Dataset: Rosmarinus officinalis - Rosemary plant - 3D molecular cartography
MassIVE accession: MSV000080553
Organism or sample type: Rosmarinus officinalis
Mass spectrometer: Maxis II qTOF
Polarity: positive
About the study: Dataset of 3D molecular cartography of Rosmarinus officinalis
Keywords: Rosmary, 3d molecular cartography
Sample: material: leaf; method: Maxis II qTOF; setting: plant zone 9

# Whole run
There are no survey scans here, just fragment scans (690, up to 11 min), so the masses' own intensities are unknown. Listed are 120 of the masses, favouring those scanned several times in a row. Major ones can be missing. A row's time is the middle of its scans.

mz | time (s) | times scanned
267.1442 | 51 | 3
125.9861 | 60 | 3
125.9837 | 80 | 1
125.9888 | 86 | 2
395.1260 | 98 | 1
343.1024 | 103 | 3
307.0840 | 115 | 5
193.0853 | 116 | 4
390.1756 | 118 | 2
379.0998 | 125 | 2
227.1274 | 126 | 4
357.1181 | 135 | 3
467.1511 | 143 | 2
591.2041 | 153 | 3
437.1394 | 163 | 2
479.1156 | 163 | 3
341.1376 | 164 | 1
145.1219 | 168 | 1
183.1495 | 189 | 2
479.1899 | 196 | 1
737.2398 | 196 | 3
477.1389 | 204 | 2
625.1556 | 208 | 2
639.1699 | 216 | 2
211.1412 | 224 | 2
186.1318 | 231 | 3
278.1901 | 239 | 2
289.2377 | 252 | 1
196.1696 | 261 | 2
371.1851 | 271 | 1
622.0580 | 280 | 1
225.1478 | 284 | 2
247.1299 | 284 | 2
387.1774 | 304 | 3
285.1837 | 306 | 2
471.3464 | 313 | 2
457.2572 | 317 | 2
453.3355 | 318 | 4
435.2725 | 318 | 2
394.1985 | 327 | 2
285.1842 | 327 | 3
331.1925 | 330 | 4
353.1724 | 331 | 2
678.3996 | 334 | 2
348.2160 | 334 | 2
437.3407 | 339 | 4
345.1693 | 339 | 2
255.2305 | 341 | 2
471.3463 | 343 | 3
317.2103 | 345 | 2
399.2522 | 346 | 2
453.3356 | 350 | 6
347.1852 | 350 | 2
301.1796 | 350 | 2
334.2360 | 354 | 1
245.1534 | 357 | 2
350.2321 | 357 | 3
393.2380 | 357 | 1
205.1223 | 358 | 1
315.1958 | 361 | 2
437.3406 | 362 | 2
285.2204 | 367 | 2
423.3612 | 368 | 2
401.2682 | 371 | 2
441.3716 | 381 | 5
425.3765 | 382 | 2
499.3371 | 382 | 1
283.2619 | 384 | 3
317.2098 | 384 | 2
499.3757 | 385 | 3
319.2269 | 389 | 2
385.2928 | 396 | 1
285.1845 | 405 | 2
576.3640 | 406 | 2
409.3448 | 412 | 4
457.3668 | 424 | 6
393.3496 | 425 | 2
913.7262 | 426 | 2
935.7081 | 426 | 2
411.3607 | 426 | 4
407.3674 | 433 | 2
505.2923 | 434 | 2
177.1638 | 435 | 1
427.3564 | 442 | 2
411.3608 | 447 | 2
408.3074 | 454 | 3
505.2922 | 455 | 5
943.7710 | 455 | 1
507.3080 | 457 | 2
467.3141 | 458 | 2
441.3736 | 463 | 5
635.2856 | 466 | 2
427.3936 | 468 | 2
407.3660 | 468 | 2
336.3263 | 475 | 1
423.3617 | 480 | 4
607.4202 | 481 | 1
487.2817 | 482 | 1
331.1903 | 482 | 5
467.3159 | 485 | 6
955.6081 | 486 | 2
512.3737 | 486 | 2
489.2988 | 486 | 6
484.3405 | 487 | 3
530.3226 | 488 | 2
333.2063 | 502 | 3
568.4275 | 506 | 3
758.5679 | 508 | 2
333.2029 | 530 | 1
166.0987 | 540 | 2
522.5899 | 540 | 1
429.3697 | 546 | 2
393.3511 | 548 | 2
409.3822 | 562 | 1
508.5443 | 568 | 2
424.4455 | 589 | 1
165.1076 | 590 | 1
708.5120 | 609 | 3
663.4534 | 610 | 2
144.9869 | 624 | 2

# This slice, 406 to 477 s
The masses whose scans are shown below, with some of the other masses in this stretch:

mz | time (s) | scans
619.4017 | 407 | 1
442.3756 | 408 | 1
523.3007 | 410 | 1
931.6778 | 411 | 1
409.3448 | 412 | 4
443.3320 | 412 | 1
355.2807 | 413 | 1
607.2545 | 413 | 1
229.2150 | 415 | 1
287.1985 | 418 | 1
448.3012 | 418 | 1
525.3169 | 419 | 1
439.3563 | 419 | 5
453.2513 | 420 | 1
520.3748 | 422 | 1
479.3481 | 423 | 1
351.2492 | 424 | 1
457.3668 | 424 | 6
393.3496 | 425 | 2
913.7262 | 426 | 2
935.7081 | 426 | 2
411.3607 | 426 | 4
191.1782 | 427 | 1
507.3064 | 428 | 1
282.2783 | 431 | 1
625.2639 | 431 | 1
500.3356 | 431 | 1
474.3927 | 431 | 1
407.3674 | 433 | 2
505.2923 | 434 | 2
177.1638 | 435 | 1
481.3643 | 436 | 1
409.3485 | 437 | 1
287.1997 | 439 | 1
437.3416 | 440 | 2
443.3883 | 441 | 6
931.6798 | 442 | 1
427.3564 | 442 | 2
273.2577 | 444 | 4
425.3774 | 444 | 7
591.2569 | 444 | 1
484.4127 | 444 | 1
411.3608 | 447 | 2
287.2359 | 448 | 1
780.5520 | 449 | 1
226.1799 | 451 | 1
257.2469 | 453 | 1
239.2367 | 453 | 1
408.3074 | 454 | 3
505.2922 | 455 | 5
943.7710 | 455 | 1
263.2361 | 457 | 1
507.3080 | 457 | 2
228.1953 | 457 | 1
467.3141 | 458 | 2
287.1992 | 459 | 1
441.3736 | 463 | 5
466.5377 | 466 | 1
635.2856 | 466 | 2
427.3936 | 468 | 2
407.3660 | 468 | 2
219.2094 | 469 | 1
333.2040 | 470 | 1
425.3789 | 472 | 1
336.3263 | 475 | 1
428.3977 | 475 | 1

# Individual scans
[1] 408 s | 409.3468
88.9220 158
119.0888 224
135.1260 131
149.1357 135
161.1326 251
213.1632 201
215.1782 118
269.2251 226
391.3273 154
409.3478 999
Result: Best ion formula, uncertain: C29H45O+.

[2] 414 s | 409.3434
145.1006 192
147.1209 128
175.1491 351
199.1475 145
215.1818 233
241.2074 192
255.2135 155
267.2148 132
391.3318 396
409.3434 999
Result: Best ion formula, uncertain: C24H45N2O3+.

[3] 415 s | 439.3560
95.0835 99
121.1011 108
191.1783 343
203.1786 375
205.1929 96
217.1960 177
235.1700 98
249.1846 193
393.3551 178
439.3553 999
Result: The ion is C30H47O2+. (p = 0.99). Class: Prenol lipids.
Candidates for C30H48O3 [M+H-H2O]+, with the chance of each:
Dulcioic acid, CC1C(C(=O)O)CCC2(C)CCC3(C)C(=CCC4C5(C)CCC(O)C(C)(C)C5CCC43C)C12: 0.08
Ursolic acid (Malol), CC1CC(C(=O)O)C2CCC3(C)C(=CCC4C5(C)CCC(O)C(C)(C)C5CCC43C)C2C1C: 0.07
Maprounic acid b805169k075, CC1CCC2(C)CCC3(C)C(=CCC4C5(C)CCC(O)C(C)(C)C5CCC43C)C2C1C(=O)O: 0.06
CC1CCC2(C(=O)O)CCC3(C)C(=CCC4C5(C)CC(O)CC(C)(C)C5CCC43C)C2C1C: 0.05
none of these: 0.74

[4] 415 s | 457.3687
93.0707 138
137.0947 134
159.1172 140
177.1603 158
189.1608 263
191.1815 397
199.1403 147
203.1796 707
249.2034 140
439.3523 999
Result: The ion is C30H49O3+.

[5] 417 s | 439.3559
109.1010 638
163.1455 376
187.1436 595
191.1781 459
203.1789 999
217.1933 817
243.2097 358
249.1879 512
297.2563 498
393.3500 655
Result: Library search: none. Ranked ion formulas (unconfirmed): C30H47O2+, score 0.36. Precursor loses CH2O2 to 393.3500. Low-mass fragments fit 109.1010 C8H13+.

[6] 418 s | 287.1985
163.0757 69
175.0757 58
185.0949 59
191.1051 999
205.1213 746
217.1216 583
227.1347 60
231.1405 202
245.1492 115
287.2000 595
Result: Best ion formula, uncertain: C19H27O2+. A better scan would help confirm this. (p = 0.53).
Candidates for C19H26O2 [M+H]+, with the chance of each:
C=C(C)C1CCC(C)=CC1c1c(OC)cc(C)cc1OC: 0.15
Cannabichromevarin, CCCc1cc(O)c2c(c1)OC(C)(CCC=C(C)C)C=C2: 0.03
none of these: 0.82

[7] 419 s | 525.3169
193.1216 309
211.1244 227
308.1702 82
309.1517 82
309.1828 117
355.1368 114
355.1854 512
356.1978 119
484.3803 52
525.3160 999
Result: Best ion formula, uncertain: C30H46NaO6+. A better scan would help confirm this. (p = 0.71)

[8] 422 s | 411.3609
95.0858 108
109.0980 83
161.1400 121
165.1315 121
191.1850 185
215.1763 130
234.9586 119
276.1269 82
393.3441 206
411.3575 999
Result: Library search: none. No formula scored well. Low-mass fragments fit 161.1400 C6H17N4O+, 95.0858 C7H11+.

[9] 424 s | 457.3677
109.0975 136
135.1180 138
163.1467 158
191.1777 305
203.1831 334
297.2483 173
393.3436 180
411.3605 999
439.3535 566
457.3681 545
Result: The ion is C30H49O3+. A better scan would help confirm this.

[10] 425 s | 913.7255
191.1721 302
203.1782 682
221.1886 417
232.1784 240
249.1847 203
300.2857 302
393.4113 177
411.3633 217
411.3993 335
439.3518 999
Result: Best ion formula, uncertain: C60H97O6+.

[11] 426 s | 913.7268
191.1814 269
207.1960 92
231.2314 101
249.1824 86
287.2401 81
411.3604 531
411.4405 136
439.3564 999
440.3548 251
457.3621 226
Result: The ion is C60H97O6+. (p = 0.94)

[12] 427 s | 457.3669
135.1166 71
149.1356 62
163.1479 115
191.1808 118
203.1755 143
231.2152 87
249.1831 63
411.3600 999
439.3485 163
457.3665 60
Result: The ion is C30H49O3+. A better scan would help confirm this. (p = 0.98).
Candidates for C30H48O3 [M+H]+, with the chance of each:
Betulinic Acid, C=C(C)C1CCC2(C(=O)O)CCC3(C)C(CCC4C5(C)CCC(O)C(C)(C)C5CCC43C)C12: 0.13
Ursolic acid, CC1CCC2(C(=O)O)CCC3(C)C(=CCC4C5(C)CCC(O)C(C)(C)C5CCC43C)C2C1C: 0.03
none of these: 0.84

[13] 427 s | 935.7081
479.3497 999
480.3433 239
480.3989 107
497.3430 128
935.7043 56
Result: Best ion formula, uncertain: C60H96NaO6+. A better scan would help confirm this. (p = 0.73)

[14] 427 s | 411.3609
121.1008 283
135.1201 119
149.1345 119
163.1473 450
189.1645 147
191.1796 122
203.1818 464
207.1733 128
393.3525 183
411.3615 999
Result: Ion C29H47O+, likely [M+H]+ of C29H46O; structure open.

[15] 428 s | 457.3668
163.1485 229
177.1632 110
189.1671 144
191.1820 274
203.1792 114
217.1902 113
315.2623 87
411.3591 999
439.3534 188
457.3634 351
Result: The ion is C30H49O3+. A better scan would help confirm this. (p = 0.98).
Candidates for C30H48O3 [M+H]+, with the chance of each:
Betulinic Acid, C=C(C)C1CCC2(C(=O)O)CCC3(C)C(CCC4C5(C)CCC(O)C(C)(C)C5CCC43C)C12: 0.13
Ursolic acid, CC1CCC2(C(=O)O)CCC3(C)C(=CCC4C5(C)CCC(O)C(C)(C)C5CCC43C)C2C1C: 0.03
none of these: 0.84

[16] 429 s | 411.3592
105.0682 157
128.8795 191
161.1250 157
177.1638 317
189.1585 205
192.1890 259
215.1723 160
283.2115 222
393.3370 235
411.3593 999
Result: Best ion formula, uncertain: C29H47O+. A better scan would help confirm this.

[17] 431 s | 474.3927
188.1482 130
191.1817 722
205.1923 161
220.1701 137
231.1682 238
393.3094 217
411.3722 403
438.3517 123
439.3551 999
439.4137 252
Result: Best ion formula, uncertain: C30H52NO3+.

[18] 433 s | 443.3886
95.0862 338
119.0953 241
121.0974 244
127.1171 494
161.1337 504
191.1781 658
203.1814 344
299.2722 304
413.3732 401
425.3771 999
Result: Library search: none. No formula scored well. Precursor loses H2O to 425.3771. Low-mass fragments fit 95.0862 C7H11+.

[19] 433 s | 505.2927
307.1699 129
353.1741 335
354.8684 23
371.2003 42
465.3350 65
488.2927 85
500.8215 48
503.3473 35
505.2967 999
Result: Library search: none. Ranked ion formulas (unconfirmed): C32H41O5+, score 0.18.

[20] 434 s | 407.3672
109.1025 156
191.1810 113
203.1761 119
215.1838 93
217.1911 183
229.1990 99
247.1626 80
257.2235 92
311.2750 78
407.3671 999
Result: Best ion formula, uncertain: C30H47+. A better scan would help confirm this.

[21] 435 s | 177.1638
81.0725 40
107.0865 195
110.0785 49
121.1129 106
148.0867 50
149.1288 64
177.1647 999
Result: Best ion formula, uncertain: C13H21+.

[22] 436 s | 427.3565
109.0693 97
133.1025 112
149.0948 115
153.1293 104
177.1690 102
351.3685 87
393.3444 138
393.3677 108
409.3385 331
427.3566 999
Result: Best ion formula, uncertain: C29H47O2+. A better scan would help confirm this.

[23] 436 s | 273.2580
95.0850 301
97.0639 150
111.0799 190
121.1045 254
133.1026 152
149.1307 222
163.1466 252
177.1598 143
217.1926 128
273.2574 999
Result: The ion is C20H33+.

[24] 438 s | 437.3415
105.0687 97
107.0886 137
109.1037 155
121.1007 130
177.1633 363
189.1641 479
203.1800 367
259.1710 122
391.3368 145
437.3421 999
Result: The ion is C30H45O2+. (p = 0.99). Class: Prenol lipids.
Candidates for C30H46O3 [M+H-H2O]+, with the chance of each:
Betulonic acid, C=C(C)C1CCC2(C(=O)O)CCC3(C)C(CCC4C5(C)CCC(=O)C(C)(C)C5CCC43C)C12: 0.23
C=C(C)C1CCC2(C(=O)O)CCC3(C)C(CCC4C5(C)CCC(=O)CC5C(C)(C)CC43C)C12: 0.03
none of these: 0.74

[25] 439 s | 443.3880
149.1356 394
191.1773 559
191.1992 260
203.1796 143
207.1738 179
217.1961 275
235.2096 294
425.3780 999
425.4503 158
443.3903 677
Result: Ion C30H51O2+, likely [M+H]+ of C30H50O2; structure open. Some main peaks are unassigned, so the spectrum may be mixed.

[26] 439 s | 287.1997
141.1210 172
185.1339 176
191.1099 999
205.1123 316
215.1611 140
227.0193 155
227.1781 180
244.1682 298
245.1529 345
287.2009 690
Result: Best ion formula, uncertain: C19H27O2+. A better scan would help confirm this. Some main peaks are unassigned, so the spectrum may be mixed.

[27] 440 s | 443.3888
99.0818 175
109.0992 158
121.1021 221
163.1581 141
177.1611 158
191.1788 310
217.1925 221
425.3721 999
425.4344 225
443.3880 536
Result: The ion is C30H51O2+.

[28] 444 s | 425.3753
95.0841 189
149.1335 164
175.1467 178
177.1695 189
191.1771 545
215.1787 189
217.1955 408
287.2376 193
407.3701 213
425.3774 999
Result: Best ion formula, uncertain: C30H49O+.

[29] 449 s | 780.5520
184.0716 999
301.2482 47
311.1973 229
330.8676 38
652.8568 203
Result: Lipid: PC 36:5 (C44H78NO8P, [M+H]+).

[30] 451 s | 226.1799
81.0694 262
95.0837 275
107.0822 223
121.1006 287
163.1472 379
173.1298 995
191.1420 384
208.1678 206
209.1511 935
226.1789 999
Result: The ion is C13H24NO2+. A better scan would help confirm this.

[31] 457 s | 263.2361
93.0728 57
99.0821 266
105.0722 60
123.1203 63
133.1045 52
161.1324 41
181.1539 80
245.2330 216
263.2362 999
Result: Best ion formula, uncertain: C18H31O+. A better scan would help confirm this.

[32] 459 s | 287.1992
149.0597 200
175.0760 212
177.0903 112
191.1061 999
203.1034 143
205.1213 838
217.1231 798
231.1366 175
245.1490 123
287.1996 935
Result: The ion is C19H27O2+. A better scan would help confirm this. (p = 0.97)

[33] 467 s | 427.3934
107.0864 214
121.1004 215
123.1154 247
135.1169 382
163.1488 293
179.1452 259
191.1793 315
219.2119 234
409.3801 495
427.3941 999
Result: The ion is C30H51O+. (p = 1.00). Class: Prenol lipids.
Candidates for C30H50O [M+H]+, with the chance of each:
lanosterol, CC(C)=CCCC(C)C1CCC2(C)C3=C(CCC12C)C1(C)CCC(O)C(C)(C)C1CC3: 0.07
3-Epilupeol, C=C(C)C1CCC2(C)CCC3(C)C(CCC4C5(C)CCC(O)C(C)(C)C5CCC43C)C12: 0.05
Butyrospermol, CC(C)=CCCC(C)C1CCC2(C)C3=CCC4C(C)(C)C(O)CCC4(C)C3CCC12C: 0.04
none of these: 0.84

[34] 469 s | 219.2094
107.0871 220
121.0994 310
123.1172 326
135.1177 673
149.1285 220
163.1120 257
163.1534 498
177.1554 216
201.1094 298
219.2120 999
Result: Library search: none. No formula scored well. Low-mass fragments fit 123.1172 C9H15+.

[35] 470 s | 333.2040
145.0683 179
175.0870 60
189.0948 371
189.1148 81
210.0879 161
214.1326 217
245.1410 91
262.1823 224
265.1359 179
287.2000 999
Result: Best ion formula, uncertain: C20H29O4+. A better scan would help confirm this. Some main peaks are unassigned, so the spectrum may be mixed.

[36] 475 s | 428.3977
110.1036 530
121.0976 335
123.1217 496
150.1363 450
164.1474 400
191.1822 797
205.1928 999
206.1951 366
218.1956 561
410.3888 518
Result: Best ion formula, uncertain: C30H51O+. The selected precursor is its M+1 isotope peak.

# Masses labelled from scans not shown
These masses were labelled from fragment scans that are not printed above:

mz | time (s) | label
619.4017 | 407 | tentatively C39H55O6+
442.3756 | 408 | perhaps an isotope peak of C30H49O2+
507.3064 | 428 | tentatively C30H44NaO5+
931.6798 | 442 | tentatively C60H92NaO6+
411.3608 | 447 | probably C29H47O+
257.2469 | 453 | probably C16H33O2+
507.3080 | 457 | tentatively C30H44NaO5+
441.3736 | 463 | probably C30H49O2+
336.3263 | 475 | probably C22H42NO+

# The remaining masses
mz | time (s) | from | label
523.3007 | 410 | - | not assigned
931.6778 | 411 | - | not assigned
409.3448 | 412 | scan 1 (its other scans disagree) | tentatively C29H45O+
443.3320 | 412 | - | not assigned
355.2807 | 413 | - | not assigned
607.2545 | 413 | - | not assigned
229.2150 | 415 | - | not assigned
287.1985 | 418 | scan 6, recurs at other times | tentatively C19H27O2+ (perhaps background, or a peak's tail)
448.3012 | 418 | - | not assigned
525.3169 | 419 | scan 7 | tentatively C30H46NaO6+
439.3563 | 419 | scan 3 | C30H47O2+
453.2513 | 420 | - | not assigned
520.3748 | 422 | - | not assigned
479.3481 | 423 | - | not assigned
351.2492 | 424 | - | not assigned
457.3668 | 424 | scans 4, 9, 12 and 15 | probably C30H49O3+
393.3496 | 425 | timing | probably [M+H-H2O]+ of the molecule that gives 411.3607 (C29H46O)
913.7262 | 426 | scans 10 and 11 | tentatively C60H97O6+
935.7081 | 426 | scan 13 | tentatively C60H96NaO6+
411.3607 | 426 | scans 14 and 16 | probably C29H46O [M+H]+
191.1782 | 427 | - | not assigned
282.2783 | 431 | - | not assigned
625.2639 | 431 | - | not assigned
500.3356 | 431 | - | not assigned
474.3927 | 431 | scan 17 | tentatively C30H52NO3+
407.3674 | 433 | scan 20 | tentatively C30H47+
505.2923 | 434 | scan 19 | not assigned
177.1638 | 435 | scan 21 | tentatively C13H21+
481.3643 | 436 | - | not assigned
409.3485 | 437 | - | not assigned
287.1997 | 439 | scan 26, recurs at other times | tentatively C19H27O2+ (the spectrum may be mixed) (perhaps background, or a peak's tail)
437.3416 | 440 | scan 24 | C30H45O2+
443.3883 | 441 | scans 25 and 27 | probably C30H50O2 [M+H]+ (the spectrum may be mixed)
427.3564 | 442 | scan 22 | tentatively C29H47O2+
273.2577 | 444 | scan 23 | probably C20H33+
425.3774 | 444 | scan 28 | tentatively C30H49O+
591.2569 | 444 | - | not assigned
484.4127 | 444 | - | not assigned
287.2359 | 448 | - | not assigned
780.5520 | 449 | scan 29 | PC 36:5, C44H78NO8P [M+H]+
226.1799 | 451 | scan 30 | probably C13H24NO2+
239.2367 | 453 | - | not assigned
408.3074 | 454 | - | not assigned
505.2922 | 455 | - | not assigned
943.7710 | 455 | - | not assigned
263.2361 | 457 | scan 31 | tentatively C18H31O+
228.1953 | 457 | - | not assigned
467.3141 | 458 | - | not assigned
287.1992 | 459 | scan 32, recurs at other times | probably C19H27O2+ (perhaps background, or a peak's tail)
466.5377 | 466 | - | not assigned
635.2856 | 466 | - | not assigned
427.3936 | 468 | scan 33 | C30H51O+
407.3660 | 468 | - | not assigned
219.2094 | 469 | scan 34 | not assigned
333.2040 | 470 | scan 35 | tentatively C20H29O4+ (the spectrum may be mixed)
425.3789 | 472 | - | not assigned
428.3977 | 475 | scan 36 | perhaps an isotope peak of C30H51O+

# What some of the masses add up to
- At 426 s, 2 masses probably come from one molecule, C29H46O: 411.3607 [M+H]+ and 393.3496 [M+H-H2O]+.